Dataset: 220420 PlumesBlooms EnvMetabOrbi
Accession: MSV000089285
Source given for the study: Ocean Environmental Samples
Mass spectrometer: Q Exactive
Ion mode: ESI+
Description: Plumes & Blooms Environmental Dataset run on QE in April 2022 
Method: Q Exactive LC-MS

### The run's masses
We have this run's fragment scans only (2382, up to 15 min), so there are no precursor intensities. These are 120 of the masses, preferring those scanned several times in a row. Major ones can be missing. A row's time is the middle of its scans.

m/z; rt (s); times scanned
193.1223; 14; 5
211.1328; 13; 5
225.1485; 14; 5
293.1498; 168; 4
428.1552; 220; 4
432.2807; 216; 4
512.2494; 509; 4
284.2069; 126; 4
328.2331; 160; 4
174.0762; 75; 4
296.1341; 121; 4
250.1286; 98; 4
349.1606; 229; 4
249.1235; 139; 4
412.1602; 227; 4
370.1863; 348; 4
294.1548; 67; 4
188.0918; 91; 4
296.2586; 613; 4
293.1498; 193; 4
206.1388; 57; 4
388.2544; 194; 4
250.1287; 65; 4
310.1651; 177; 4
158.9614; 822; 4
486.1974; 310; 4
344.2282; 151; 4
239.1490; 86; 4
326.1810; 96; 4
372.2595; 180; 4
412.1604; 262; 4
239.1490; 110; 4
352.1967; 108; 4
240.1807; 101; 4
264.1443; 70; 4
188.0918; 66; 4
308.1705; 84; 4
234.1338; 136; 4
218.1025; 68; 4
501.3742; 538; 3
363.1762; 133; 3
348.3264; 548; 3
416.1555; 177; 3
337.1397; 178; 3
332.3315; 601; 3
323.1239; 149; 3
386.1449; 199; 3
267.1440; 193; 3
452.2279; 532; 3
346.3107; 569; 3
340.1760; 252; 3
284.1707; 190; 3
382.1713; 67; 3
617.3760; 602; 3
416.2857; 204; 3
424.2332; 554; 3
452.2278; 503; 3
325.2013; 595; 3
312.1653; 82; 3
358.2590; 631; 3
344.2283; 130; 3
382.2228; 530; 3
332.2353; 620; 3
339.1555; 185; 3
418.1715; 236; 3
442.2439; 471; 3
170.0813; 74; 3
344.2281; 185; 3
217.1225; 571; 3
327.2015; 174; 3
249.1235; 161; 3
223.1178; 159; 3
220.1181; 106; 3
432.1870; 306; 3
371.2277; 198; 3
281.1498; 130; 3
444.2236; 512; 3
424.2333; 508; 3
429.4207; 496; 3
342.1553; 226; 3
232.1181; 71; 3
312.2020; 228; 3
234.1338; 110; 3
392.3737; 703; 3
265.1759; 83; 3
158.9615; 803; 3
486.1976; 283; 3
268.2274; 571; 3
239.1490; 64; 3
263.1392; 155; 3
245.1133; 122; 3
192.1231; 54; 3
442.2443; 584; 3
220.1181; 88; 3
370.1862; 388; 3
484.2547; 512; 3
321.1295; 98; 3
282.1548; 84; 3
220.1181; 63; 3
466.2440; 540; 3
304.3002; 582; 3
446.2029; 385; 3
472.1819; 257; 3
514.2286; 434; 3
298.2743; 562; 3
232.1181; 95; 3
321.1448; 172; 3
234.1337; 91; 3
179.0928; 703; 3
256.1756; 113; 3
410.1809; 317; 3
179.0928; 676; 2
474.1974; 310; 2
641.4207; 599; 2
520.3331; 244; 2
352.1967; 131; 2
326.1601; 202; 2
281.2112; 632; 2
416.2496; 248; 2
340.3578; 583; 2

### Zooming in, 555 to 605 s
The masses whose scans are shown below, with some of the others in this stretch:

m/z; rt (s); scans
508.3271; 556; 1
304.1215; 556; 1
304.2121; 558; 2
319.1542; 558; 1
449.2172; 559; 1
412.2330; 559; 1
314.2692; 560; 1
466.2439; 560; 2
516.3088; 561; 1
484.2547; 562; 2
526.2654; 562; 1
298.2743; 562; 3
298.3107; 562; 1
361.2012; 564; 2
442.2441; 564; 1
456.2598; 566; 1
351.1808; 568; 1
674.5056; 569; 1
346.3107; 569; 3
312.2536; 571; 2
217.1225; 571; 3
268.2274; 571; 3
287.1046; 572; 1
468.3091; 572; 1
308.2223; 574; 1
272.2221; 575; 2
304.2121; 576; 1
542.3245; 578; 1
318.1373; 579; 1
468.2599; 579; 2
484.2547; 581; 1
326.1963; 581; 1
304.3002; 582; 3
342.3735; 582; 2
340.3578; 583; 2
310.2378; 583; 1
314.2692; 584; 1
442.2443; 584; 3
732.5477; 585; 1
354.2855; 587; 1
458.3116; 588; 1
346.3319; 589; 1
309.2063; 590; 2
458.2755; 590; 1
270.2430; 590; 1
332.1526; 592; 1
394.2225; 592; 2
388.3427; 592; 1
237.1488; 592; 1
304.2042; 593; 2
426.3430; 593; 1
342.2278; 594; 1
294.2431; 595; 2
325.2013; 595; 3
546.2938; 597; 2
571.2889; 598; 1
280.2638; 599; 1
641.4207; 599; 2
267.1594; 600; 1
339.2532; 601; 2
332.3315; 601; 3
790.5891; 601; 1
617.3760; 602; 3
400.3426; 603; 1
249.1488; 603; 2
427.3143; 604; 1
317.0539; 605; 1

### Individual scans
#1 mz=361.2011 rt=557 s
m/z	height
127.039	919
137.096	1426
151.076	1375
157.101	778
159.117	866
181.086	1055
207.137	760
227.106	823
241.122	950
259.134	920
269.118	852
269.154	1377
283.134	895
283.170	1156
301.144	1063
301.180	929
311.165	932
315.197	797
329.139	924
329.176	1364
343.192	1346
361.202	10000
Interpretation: The ion is C21H29O5+. (p = 1.00).
Peaks: 127.039 = C6H7O3+; 137.096 = C9H13O+; 151.076 = C9H11O2+; 157.101 = C12H13+; 159.117 = C12H15+; 181.086 = C10H13O3+; 241.122 = C16H17O2+; 259.134 = C16H19O3+; 269.154 = C18H21O2+ loss of C3H8O3; 283.134 = C18H19O3+; 283.170 = C19H23O2+ loss of C2H6O3; 301.144 = C18H21O4+ loss of C3H8O; 301.180 = C19H25O3+ loss of C2H4O2; 311.165 = C20H23O3+; 315.197 = C20H27O3+ loss of CH2O2; 329.176 = C20H25O4+ loss of CH4O; 343.192 = C21H27O4+ loss of H2O; 361.202 = C21H29O5+ precursor

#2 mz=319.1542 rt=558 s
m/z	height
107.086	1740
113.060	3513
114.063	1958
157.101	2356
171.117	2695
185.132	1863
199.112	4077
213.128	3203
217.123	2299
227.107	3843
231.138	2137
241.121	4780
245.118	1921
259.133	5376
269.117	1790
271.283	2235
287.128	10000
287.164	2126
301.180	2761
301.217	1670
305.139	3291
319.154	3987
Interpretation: The ion is C18H23O5+. (p = 1.00).
Peaks: 107.086 = C8H11+; 113.060 = C6H9O2+; 157.101 = C12H13+; 171.117 = C13H15+; 185.132 = C14H17+; 199.112 = C14H15O+; 213.128 = C15H17O+; 217.123 = C14H17O2+; 227.107 = C15H15O2+ loss of C3H8O3; 231.138 = C15H19O2+ loss of C3H4O3; 245.118 = C15H17O3+ loss of C3H6O2; 259.133 = C16H19O3+ loss of C2H4O2; 269.117 = C17H17O3+; 287.128 = C17H19O4+ loss of CH4O; 305.139 = C17H21O5+ loss of CH2; 319.154 = C18H23O5+ precursor

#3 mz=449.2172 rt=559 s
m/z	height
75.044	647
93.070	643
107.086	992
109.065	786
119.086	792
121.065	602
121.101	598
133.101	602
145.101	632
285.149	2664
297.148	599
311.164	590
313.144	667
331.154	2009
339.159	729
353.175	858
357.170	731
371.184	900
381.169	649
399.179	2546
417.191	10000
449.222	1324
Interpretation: Likely formula C24H32O8 ([M+H]+, ion C24H33O8+). (p = 0.93).
Peaks: 75.044 = C3H7O2+; 93.070 = C7H9+; 107.086 = C8H11+; 109.065 = C7H9O+; 119.086 = C9H11+; 121.065 = C8H9O+; 121.101 = C9H13+; 133.101 = C10H13+; 145.101 = C11H13+; 285.149 = C18H21O3+; 297.148 = C19H21O3+; 311.164 = C20H23O3+; 313.144 = C19H21O4+; 331.154 = C19H23O5+; 339.159 = C21H23O4+; 353.175 = C22H25O4+; 357.170 = C21H25O5+ loss of C3H8O3; 381.169 = C23H25O5+; 417.191 = C23H29O7+ loss of CH4O; 449.222 = C24H33O8+ precursor

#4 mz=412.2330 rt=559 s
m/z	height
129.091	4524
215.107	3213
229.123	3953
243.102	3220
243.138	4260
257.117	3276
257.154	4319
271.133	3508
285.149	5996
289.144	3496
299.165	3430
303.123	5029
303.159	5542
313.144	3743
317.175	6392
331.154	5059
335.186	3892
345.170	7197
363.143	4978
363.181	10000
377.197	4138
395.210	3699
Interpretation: Likely formula C21H30O7 ([M+NH4]+, ion C21H34NO7+). (p = 0.97).
Peaks: 129.091 = C7H13O2+; 215.107 = C14H15O2+; 285.149 = C18H21O3+; 299.165 = C19H23O3+; 303.159 = C18H23O4+; 313.144 = C19H21O4+; 317.175 = C19H25O4+; 331.154 = C19H23O5+; 335.186 = C19H27O5+ loss of C2H7NO2; 345.170 = C20H25O5+; 363.181 = C20H27O6+; 377.197 = C21H29O6+ loss of H2O + NH3

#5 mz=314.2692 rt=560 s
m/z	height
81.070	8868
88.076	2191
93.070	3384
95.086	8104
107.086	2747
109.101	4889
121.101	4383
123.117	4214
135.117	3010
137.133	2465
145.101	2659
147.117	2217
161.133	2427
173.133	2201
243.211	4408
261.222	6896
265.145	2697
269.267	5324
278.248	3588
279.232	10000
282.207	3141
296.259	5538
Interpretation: The ion is C18H36NO3+. (p = 1.00).
Peaks: 81.070 = C6H9+; 93.070 = C7H9+; 95.086 = C7H11+; 107.086 = C8H11+; 109.101 = C8H13+; 121.101 = C9H13+; 123.117 = C9H15+; 135.117 = C10H15+; 137.133 = C10H17+; 145.101 = C11H13+; 147.117 = C11H15+; 161.133 = C12H17+; 243.211 = C18H27+; 261.222 = C18H29O+ loss of 2 H2O + NH3; 278.248 = C18H32NO+ loss of 2 H2O; 279.232 = C18H31O2+ loss of H2O + NH3; 296.259 = C18H34NO2+ loss of H2O

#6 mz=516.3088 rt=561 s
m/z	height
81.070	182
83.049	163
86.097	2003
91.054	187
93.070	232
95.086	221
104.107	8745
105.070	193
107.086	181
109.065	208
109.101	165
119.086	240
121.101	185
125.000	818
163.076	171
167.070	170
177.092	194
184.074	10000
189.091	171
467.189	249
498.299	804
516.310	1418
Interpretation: lysophosphatidylcholine; LPC 18:4; C26H46NO7P; [M+H]+.
Peaks: 86.097 = C5H12N+; 104.107 = C5H14NO+; 125.000 = C2H6O4P+; 184.074 = C5H15NO4P+; 498.299 = C26H45NO6P+ loss of H2O; 516.310 = C26H47NO7P+ precursor

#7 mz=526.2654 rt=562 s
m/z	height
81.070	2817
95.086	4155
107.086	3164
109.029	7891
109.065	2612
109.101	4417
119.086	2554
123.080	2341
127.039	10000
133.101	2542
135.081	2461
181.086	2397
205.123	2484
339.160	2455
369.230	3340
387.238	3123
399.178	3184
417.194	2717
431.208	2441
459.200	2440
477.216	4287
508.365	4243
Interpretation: Fragments with one fitting formula: 135.081 C9H11O+, 133.101 C10H13+, 127.039 C6H7O3+, 123.080 C8H11O+, 119.086 C9H11+, 109.101 C8H13+, 109.065 C7H9O+, 109.029 C6H5O2+, 107.086 C8H11+, 95.086 C7H11+, 81.070 C6H9+.

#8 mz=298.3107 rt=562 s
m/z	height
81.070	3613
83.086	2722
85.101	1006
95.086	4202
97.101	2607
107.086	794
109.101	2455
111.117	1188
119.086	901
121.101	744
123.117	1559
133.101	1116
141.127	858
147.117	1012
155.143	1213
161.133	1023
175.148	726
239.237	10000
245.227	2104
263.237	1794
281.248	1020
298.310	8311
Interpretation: The ion is C19H40NO+. (p = 0.98).
Ranked candidates for C19H40NO [M]+: trimethyl(5-oxohexadecyl)azanium, CCCCCCCCCCCC(=O)CCCC[N+](C)(C)C 0.11; CCCCCCCCCCCCC(=O)CCC[N+](C)(C)C (in silico) 0.05; none of these 0.84
Peaks: 81.070 = C6H9+; 83.086 = C6H11+; 85.101 = C6H13+; 95.086 = C7H11+; 97.101 = C7H13+; 107.086 = C8H11+; 109.101 = C8H13+; 111.117 = C8H15+; 121.101 = C9H13+; 123.117 = C9H15+; 141.127 = C9H17O+; 155.143 = C10H19O+; 239.237 = C16H31O+ loss of C3H9N; 298.310 = C19H40NO+ precursor

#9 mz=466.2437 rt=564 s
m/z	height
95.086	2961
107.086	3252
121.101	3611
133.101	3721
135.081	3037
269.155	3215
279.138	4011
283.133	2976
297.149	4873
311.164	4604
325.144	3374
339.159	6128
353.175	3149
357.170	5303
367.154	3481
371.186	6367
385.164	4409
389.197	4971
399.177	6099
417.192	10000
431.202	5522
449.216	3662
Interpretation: Elutes with scan 3, and together they fit one molecule, C24H32O8, as [M+H]+ there and [M+NH4]+ here. That would make the ion C24H36NO8+.
Peaks: 95.086 = C7H11+; 107.086 = C8H11+; 121.101 = C9H13+; 133.101 = C10H13+; 135.081 = C9H11O+; 269.155 = C18H21O2+; 339.159 = C21H23O4+; 353.175 = C22H25O4+; 357.170 = C21H25O5+; 367.154 = C22H23O5+; 371.186 = C22H27O5+; 385.164 = C22H25O6+; 389.197 = C22H29O6+ loss of C2H7NO2; 417.192 = C23H29O7+

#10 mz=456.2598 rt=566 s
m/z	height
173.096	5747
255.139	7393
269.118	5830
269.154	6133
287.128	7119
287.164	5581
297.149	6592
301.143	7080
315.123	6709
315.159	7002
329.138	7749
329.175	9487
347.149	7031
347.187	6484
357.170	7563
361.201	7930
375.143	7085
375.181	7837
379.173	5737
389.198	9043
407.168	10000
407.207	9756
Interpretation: Likely formula C23H34O8 ([M+NH4]+, ion C23H38NO8+).

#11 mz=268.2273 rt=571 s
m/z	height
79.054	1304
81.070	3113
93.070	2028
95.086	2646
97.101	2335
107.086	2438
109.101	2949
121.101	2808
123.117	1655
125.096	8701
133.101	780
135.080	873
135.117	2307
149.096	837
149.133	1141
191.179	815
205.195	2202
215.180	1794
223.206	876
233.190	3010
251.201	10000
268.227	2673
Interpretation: The ion is C16H30NO2+. (p = 0.99).
Peaks: 79.054 = C6H7+; 81.070 = C6H9+; 93.070 = C7H9+; 95.086 = C7H11+; 97.101 = C7H13+; 107.086 = C8H11+; 109.101 = C8H13+; 121.101 = C9H13+; 123.117 = C9H15+; 125.096 = C8H13O+; 133.101 = C10H13+; 135.080 = C9H11O+; 135.117 = C10H15+; 149.133 = C11H17+; 191.179 = C14H23+ loss of C2H7NO2; 205.195 = C15H25+ loss of CH5NO2; 215.180 = C16H23+ loss of 2 H2O + NH3; 223.206 = C15H27O+ loss of CH3NO; 233.190 = C16H25O+ loss of H2O + NH3; 251.201 = C16H27O2+ loss of NH3; 268.227 = C16H30NO2+ precursor

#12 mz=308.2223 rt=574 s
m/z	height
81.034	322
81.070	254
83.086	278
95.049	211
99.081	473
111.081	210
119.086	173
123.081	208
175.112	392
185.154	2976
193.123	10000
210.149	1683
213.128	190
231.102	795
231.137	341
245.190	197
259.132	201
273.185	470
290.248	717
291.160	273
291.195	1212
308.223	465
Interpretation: The ion is C18H30NO3+. (p = 0.97).
Peaks: 99.081 = C6H11O+; 185.154 = C11H21O2+; 193.123 = C12H17O2+; 210.149 = C12H20NO2+ loss of C6H10O; 273.185 = C18H25O2+ loss of H2O + NH3; 291.195 = C18H27O3+ loss of NH3; 308.223 = C18H30NO3+ precursor

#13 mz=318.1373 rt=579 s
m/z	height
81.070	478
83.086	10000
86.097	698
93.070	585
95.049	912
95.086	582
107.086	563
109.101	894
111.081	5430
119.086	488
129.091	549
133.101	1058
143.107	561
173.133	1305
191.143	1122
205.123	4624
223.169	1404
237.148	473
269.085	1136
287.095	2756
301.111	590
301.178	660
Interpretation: Best ion formula, uncertain: C14H24NO5S+. (p = 0.80).
Peaks: 81.070 = C6H9+; 83.086 = C6H11+; 86.097 = C5H12N+; 93.070 = C7H9+; 95.049 = C6H7O+; 95.086 = C7H11+; 107.086 = C8H11+; 109.101 = C8H13+; 111.081 = C7H11O+; 119.086 = C9H11+; 129.091 = C7H13O2+; 133.101 = C10H13+; 143.107 = C8H15O2+; 173.133 = C13H17+; 191.143 = C13H19O+; 205.123 = C13H17O2+; 223.169 = C14H23O2+ loss of HNO3S; 237.148 = C14H21O3+ loss of H3NO2S; 269.085 = C13H17O4S+; 287.095 = C13H19O5S+ loss of CH5N; 301.111 = C14H21O5S+ loss of NH3

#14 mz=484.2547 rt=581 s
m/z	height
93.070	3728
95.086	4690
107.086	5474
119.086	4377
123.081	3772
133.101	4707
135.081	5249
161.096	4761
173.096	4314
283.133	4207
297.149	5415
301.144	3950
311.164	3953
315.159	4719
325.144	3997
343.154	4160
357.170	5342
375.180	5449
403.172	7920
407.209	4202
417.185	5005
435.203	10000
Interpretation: Likely formula C24H34O9 ([M+NH4]+, ion C24H38NO9+). (p = 0.94).
Peaks: 93.070 = C7H9+; 95.086 = C7H11+; 107.086 = C8H11+; 119.086 = C9H11+; 123.081 = C8H11O+; 133.101 = C10H13+; 135.081 = C9H11O+; 161.096 = C11H13O+; 173.096 = C12H13O+; 357.170 = C21H25O5+; 375.180 = C21H27O6+; 435.203 = C23H31O8+

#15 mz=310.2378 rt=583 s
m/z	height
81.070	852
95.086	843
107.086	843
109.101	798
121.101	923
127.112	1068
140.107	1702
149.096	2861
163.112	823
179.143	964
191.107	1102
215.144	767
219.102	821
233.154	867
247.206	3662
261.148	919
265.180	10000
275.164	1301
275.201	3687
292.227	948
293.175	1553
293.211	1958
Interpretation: The ion is C18H32NO3+. (p = 1.00).
Peaks: 81.070 = C6H9+; 95.086 = C7H11+; 107.086 = C8H11+; 109.101 = C8H13+; 121.101 = C9H13+; 127.112 = C8H15O+; 149.096 = C10H13O+; 163.112 = C11H15O+; 179.143 = C12H19O+; 215.144 = C15H19O+; 233.154 = C15H21O2+; 247.206 = C17H27O+ loss of CH5NO2; 265.180 = C16H25O3+ loss of C2H7N; 275.201 = C18H27O2+ loss of H2O + NH3; 292.227 = C18H30NO2+ loss of H2O; 293.211 = C18H29O3+ loss of NH3

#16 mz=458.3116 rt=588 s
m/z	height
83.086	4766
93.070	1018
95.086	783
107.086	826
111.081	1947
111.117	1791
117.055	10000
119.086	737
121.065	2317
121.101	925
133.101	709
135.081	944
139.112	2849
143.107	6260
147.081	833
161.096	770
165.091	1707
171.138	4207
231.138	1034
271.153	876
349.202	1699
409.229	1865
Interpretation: Likely formula C24H40O7 ([M+NH4]+, ion C24H44NO7+). (p = 0.90).
Peaks: 83.086 = C6H11+; 93.070 = C7H9+; 95.086 = C7H11+; 107.086 = C8H11+; 111.081 = C7H11O+; 111.117 = C8H15+; 117.055 = C5H9O3+; 119.086 = C9H11+; 121.065 = C8H9O+; 121.101 = C9H13+; 133.101 = C10H13+; 135.081 = C9H11O+; 139.112 = C9H15O+; 143.107 = C8H15O2+; 147.081 = C10H11O+; 161.096 = C11H13O+; 165.091 = C10H13O2+; 171.138 = C10H19O2+; 231.138 = C15H19O2+

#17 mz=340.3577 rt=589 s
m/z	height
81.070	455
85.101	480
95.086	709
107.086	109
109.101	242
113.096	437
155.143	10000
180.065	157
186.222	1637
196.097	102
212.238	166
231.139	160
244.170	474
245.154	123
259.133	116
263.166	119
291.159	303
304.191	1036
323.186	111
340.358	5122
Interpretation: The ion is C22H46NO+. (p = 1.00).
Peaks: 81.070 = C6H9+; 85.101 = C6H13+; 95.086 = C7H11+; 113.096 = C7H13O+; 155.143 = C10H19O+; 186.222 = C12H28N+; 340.358 = C22H46NO+ precursor

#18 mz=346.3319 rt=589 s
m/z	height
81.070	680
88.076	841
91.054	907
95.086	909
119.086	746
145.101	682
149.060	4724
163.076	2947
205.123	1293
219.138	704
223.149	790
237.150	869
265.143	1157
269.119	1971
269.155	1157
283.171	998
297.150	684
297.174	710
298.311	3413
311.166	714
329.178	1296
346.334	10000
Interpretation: Best ion formula, uncertain: C20H44NO3+.

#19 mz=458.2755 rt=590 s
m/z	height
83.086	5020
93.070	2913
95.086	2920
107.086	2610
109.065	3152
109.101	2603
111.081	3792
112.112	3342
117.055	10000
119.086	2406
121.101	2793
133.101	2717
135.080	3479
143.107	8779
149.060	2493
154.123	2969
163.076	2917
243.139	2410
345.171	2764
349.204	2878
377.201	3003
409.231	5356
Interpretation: The ion is C23H40NO8+. A better scan would help confirm this. (p = 0.95).
Peaks: 83.086 = C6H11+; 93.070 = C7H9+; 95.086 = C7H11+; 107.086 = C8H11+; 109.065 = C7H9O+; 109.101 = C8H13+; 111.081 = C7H11O+; 117.055 = C5H9O3+; 119.086 = C9H11+; 121.101 = C9H13+; 133.101 = C10H13+; 135.080 = C9H11O+; 143.107 = C8H15O2+; 149.060 = C9H9O2+; 154.123 = C9H16NO+; 163.076 = C10H11O2+; 243.139 = C16H19O2+; 345.171 = C20H25O5+

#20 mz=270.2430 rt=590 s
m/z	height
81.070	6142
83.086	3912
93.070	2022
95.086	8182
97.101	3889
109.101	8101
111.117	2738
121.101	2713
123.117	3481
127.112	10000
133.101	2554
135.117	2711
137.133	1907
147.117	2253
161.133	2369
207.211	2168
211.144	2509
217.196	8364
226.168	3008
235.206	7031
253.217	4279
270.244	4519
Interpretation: The ion is C16H32NO2+. (p = 0.99).
Peaks: 81.070 = C6H9+; 83.086 = C6H11+; 93.070 = C7H9+; 95.086 = C7H11+; 97.101 = C7H13+; 109.101 = C8H13+; 111.117 = C8H15+; 121.101 = C9H13+; 123.117 = C9H15+; 127.112 = C8H15O+; 133.101 = C10H13+; 135.117 = C10H15+; 137.133 = C10H17+; 147.117 = C11H15+; 207.211 = C15H27+ loss of CH5NO2; 217.196 = C16H25+ loss of 2 H2O + NH3; 235.206 = C16H27O+ loss of H2O + NH3; 253.217 = C16H29O2+ loss of NH3; 270.244 = C16H32NO2+ precursor

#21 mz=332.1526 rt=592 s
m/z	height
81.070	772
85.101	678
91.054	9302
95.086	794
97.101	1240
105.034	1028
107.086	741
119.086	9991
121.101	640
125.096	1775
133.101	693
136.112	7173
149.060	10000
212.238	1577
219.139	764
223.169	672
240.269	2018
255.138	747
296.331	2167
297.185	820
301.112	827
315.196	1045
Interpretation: Candidate ion formulas, none certain: C18H23ClN3O+ 0.48; C15H26NO5S+ 0.19. Fragments with one fitting formula: 136.112 C9H14N+, 133.101 C10H13+, 125.096 C8H13O+, 121.101 C9H13+, 119.086 C9H11+, 107.086 C8H11+, 97.101 C7H13+, 95.086 C7H11+, 91.054 C7H7+, 85.101 C6H13+, 81.070 C6H9+.

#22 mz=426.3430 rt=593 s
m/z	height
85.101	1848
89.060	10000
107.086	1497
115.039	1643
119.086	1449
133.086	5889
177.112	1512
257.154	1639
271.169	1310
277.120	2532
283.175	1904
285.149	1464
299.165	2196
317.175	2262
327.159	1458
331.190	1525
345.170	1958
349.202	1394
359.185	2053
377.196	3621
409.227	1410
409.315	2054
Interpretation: Likely formula C21H44O7 ([M+NH4]+, ion C21H48NO7+). (p = 0.96).
Ranked candidates for C21H44O7 [M+NH4]+: CCCCCCCCCOCCOCCOCCOCCOCCOCCO 0.27; none of these 0.73
Peaks: 85.101 = C6H13+; 89.060 = C4H9O2+; 107.086 = C8H11+; 115.039 = C5H7O3+; 119.086 = C9H11+; 133.086 = C6H13O3+; 177.112 = C8H17O4+; 283.175 = C12H27O7+

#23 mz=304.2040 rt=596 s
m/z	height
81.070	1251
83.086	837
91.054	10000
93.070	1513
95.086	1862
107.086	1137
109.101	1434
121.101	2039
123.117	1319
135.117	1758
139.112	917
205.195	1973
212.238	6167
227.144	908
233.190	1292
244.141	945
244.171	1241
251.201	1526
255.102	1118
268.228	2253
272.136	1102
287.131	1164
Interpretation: Candidate ion formulas, none certain: C15H31NO3P+ 0.15. Neutral losses: HCl to 268.228. Fragments with one fitting formula: 139.112 C9H15O+, 135.117 C10H15+, 123.117 C9H15+, 121.101 C9H13+, 109.101 C8H13+, 107.086 C8H11+, 95.086 C7H11+, 93.070 C7H9+, 91.054 C7H7+, 83.086 C6H11+, 81.070 C6H9+.

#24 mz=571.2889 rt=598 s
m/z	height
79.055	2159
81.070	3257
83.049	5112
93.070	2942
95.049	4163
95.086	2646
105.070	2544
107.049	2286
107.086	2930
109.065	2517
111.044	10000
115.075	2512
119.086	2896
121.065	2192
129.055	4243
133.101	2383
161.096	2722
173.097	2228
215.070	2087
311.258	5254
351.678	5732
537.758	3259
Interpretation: Fragments with one fitting formula: 133.101 C10H13+, 129.055 C6H9O3+, 121.065 C8H9O+, 119.086 C9H11+, 115.075 C6H11O2+, 111.044 C6H7O2+, 109.065 C7H9O+, 107.086 C8H11+, 107.049 C7H7O+, 105.070 C8H9+, 95.086 C7H11+, 95.049 C6H7O+, 93.070 C7H9+, 83.049 C5H7O+, 81.070 C6H9+, 79.055 C6H7+.

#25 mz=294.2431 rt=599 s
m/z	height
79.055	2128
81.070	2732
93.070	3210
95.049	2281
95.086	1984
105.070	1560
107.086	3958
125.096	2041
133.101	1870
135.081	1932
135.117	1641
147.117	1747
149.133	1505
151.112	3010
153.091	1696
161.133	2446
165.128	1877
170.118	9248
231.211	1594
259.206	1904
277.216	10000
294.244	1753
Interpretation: The ion is C18H32NO2+. (p = 0.93).
Peaks: 79.055 = C6H7+; 81.070 = C6H9+; 93.070 = C7H9+; 95.049 = C6H7O+; 95.086 = C7H11+; 105.070 = C8H9+; 107.086 = C8H11+; 125.096 = C8H13O+; 133.101 = C10H13+; 135.081 = C9H11O+; 135.117 = C10H15+; 147.117 = C11H15+; 149.133 = C11H17+; 151.112 = C10H15O+; 153.091 = C9H13O2+; 161.133 = C12H17+; 165.128 = C11H17O+; 170.118 = C9H16NO2+; 231.211 = C17H27+ loss of CH5NO2; 259.206 = C18H27O+ loss of H2O + NH3; 277.216 = C18H29O2+ loss of NH3; 294.244 = C18H32NO2+ precursor

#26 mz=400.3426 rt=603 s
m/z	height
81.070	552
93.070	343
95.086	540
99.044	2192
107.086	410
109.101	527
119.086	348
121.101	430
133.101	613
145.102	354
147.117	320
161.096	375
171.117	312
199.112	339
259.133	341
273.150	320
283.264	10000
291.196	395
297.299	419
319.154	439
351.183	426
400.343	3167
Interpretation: The ion is C23H46NO4+. (p = 0.93).
Peaks: 81.070 = C6H9+; 95.086 = C7H11+; 99.044 = C5H7O2+; 107.086 = C8H11+; 109.101 = C8H13+; 121.101 = C9H13+; 133.101 = C10H13+; 283.264 = C18H35O2+; 400.343 = C23H46NO4+ precursor

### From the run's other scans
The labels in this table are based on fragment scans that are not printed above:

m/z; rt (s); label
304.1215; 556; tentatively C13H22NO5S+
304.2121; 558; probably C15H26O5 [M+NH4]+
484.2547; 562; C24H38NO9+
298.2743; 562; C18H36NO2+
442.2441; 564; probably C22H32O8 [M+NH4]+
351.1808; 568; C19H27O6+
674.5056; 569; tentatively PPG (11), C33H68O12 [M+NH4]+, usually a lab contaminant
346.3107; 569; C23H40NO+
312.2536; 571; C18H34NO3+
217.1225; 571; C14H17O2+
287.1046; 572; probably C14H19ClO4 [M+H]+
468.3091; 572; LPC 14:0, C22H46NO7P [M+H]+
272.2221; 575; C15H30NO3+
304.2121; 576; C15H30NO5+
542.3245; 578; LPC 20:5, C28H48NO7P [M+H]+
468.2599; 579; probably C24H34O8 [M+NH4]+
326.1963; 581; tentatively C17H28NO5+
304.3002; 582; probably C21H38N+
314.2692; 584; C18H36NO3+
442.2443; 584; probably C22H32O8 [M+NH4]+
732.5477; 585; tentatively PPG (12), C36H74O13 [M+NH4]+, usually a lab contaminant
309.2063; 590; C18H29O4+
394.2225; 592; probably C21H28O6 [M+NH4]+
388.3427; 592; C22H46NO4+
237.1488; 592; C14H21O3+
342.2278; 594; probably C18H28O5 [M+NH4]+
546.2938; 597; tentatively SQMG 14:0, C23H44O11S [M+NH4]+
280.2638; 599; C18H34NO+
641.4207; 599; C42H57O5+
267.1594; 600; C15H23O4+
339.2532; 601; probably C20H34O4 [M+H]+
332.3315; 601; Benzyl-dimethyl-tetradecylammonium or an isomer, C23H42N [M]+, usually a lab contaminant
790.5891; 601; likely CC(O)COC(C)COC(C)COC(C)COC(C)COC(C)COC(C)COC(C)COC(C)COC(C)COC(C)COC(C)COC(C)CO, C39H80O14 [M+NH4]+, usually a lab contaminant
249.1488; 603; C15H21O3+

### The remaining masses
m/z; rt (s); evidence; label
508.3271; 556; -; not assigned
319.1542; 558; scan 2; C18H23O5+
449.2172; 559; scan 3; probably C24H32O8 [M+H]+
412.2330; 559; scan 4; probably C21H30O7 [M+NH4]+
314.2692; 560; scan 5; C18H36NO3+
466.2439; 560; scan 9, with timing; probably [M+NH4]+ of the molecule that gives 449.2172 (C24H32O8)
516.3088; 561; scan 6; LPC 18:4, C26H46NO7P [M+H]+
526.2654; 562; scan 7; not assigned
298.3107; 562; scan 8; C19H40NO+
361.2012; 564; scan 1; C21H29O5+
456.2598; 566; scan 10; probably C23H34O8 [M+NH4]+
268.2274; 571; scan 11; C16H30NO2+
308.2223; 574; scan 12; C18H30NO3+
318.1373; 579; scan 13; tentatively C14H24NO5S+
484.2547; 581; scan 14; probably C24H34O9 [M+NH4]+
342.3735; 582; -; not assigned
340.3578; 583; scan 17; C22H46NO+
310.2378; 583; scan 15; C18H32NO3+
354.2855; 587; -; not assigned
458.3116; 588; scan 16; probably C24H40O7 [M+NH4]+
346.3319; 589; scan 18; tentatively C20H44NO3+
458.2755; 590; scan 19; probably C23H40NO8+
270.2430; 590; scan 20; C16H32NO2+
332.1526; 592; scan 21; not assigned
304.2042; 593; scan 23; not assigned
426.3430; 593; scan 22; probably C21H44O7 [M+NH4]+
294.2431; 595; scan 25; C18H32NO2+
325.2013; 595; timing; probably [M+H]+ of the molecule that gives 342.2278 (C18H28O5)
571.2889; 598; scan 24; not assigned
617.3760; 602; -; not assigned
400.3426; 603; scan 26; C23H46NO4+
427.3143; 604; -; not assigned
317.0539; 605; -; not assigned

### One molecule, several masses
- At 559 s, 2 masses probably come from one molecule, C24H32O8: 449.2172 [M+H]+ and 466.2439 [M+NH4]+.
- At 594 s, 2 masses probably come from one molecule, C18H28O5: 342.2278 [M+NH4]+ and 325.2013 [M+H]+.